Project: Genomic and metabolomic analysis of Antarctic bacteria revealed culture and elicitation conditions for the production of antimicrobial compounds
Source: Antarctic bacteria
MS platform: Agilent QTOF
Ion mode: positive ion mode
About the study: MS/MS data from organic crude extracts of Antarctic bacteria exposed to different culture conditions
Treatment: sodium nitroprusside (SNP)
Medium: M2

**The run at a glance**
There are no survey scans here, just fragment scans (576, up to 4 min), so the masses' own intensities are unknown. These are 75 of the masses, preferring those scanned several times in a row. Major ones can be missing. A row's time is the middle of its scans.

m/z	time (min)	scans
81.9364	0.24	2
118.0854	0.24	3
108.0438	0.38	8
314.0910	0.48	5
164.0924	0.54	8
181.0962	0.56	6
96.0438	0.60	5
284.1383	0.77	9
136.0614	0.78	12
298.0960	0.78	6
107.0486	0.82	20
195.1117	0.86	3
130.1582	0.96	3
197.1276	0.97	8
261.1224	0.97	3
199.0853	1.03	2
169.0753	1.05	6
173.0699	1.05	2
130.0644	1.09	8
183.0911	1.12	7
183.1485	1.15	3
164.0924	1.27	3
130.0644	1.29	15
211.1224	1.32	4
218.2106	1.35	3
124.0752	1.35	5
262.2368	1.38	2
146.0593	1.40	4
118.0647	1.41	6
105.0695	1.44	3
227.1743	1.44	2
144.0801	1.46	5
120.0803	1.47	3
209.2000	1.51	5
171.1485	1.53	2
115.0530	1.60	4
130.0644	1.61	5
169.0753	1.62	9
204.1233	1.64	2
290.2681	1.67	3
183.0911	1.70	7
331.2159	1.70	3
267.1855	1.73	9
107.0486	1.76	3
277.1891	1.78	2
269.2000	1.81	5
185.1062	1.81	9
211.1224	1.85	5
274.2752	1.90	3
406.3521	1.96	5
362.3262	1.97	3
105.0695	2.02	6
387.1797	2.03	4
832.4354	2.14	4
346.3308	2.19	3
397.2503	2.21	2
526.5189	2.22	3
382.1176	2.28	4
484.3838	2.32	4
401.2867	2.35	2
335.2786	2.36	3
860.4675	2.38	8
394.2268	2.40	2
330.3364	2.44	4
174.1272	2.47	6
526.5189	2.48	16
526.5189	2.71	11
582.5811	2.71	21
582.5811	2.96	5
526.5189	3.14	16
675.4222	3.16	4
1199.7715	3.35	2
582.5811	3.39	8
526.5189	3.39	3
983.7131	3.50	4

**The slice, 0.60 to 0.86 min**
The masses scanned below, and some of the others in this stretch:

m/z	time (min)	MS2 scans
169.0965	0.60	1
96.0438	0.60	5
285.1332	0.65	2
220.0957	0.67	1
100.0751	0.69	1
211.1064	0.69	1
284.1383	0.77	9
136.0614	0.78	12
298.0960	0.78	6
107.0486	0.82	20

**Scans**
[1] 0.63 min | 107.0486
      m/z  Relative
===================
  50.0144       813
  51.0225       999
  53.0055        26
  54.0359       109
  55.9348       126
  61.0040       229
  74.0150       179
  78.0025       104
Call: Composition C7H7O+; not identified further.
Fragment ions: 51.0225 C4H3+

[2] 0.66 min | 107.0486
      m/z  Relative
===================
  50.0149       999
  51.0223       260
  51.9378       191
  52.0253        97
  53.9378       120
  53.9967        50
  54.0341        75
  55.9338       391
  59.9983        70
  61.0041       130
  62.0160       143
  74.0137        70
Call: Composition C7H7O+; not identified further. A better scan would help confirm this.
Fragment ions: 51.0223 C4H3+

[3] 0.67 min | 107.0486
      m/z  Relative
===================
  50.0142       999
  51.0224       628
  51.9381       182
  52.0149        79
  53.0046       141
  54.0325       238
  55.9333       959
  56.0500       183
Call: Ion formula probably C7H7O+. A better scan would help confirm this. Some main peaks are unassigned, so the spectrum may be mixed.

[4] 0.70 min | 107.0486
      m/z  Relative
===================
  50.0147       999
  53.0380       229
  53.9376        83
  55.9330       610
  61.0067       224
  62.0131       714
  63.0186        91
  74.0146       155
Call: Composition C7H7O+; not identified further.
Fragment ions: 53.0380 C4H5+

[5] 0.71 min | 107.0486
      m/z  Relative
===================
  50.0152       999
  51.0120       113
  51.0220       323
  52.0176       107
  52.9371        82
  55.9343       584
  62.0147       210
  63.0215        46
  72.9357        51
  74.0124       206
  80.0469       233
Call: Composition C7H7O+; not identified further. A better scan would help confirm this.
Fragment ions: 63.0215 C5H3+ | 51.0220 C4H3+

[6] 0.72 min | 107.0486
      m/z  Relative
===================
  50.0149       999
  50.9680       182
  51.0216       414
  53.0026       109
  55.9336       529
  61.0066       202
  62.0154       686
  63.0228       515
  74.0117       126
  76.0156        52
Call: Composition C7H7O+; not identified further.
Fragment ions: 63.0228 C5H3+ | 53.0026 C3HO+ | 51.0216 C4H3+

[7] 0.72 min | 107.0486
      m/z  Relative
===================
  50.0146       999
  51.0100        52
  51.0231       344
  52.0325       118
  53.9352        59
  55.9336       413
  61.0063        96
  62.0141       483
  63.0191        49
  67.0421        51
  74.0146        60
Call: Composition C7H7O+; not identified further.
Fragment ions: 51.0231 C4H3+

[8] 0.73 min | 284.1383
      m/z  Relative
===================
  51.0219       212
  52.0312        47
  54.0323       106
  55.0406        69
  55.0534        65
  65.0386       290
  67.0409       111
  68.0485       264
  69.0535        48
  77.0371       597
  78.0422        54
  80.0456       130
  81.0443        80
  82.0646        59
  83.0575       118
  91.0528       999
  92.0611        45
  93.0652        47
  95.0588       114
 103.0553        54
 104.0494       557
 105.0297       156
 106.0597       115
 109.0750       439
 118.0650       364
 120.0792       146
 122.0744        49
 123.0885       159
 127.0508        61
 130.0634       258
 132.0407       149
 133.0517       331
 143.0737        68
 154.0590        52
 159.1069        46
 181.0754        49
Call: C16H18N3O2+; most likely C16H17N3O2 as [M+H]+. No structure assigned.
Fragment ions: 181.0754 C12H9N2+ | 154.0590 C6H8N3O2+ | 130.0634 C9H8N+ | 127.0508 C5H7N2O2+ | 120.0792 C8H10N+ | 118.0650 C8H8N+ | 109.0750 C6H9N2+ | 104.0494 C7H6N+ | 103.0553 C8H7+ | 95.0588 C5H7N2+ | 93.0652 C2H9N2O2+ | 91.0528 C7H7+ | 82.0646 C5H8N+ | 81.0443 C4H5N2+ | 77.0371 C6H5+ | 68.0485 C4H6N+ | 65.0386 C5H5+ | 55.0534 C4H7+ | 54.0323 C3H4N+ | 51.0219 C4H3+

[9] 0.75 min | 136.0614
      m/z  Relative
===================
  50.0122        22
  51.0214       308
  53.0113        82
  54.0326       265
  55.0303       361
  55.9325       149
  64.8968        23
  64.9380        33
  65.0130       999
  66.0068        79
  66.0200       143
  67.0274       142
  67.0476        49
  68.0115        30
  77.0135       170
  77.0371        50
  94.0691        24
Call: Composition C5H6N5+; not identified further.
Fragment ions: 77.0135 C4HN2+ | 67.0274 C3H3N2+ | 65.0130 C3HN2+ | 55.0303 C2H3N2+ | 54.0326 C3H4N+

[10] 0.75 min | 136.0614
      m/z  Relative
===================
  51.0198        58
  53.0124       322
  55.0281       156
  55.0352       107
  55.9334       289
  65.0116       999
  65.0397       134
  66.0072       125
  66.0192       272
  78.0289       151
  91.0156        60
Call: Composition C5H6N5+; not identified further.
Fragment ions: 65.0116 C3HN2+ | 55.0281 C2H3N2+ | 53.0124 C2HN2+

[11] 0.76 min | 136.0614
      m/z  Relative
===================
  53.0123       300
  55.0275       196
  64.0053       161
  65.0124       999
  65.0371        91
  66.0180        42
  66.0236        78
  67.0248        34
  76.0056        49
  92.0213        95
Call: Composition C5H6N5+; not identified further.
Fragment ions: 65.0124 C3HN2+ | 55.0275 C2H3N2+ | 53.0123 C2HN2+

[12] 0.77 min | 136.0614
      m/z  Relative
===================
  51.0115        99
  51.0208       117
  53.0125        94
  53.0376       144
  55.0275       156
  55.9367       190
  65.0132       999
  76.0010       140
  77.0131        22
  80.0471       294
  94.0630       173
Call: Composition C5H6N5+; not identified further.
Fragment ions: 65.0132 C3HN2+ | 55.0275 C2H3N2+ | 53.0125 C2HN2+

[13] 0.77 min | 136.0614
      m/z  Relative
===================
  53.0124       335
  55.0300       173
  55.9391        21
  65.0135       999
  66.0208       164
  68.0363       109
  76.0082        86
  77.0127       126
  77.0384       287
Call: Composition C5H6N5+; not identified further.
Fragment ions: 77.0127 C4HN2+ | 65.0135 C3HN2+ | 55.0300 C2H3N2+ | 53.0124 C2HN2+

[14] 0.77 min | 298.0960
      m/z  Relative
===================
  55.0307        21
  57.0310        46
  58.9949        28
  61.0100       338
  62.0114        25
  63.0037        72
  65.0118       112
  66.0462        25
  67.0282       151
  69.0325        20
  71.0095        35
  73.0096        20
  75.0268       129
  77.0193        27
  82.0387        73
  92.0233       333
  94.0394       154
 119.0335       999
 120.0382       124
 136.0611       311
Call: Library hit: 5'-methylthioadenosine; C11H15N5O3S; [M+H]+; CSCC1OC(n2cnc3c(N)ncnc32)C(O)C1O. Isomers are not excluded. Class: Nucleosides, nucleotides, and analogues / 5-deoxyribonucleosides.
Fragment ions: 136.0611 C5H6N5+ protonated adenine | 119.0335 C5H3N4+ | 94.0394 C4H4N3+ | 92.0233 C4H2N3+ | 82.0387 C3H4N3+ | 75.0268 C3H7S+ | 67.0282 C3H3N2+ | 65.0118 C3HN2+ | 61.0100 C2H5S+ | 58.9949 C2H3S+

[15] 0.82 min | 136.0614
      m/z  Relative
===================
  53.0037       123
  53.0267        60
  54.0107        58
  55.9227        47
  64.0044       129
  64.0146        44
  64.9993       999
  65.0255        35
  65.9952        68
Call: Ion formula probably C5H6N5+. Some main peaks are unassigned, so the spectrum may be mixed.

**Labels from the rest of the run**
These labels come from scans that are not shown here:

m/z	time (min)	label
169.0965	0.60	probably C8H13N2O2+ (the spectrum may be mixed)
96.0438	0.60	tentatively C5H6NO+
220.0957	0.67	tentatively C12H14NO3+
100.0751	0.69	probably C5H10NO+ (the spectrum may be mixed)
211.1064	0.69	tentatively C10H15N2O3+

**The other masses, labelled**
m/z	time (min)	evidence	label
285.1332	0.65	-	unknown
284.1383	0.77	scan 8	probably C16H17N3O2 [M+H]+
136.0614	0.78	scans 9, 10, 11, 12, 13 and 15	C5H6N5+
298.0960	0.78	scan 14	putatively 5'-methylthioadenosine, C11H15N5O3S [M+H]+
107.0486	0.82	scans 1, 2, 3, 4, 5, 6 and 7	C7H7O+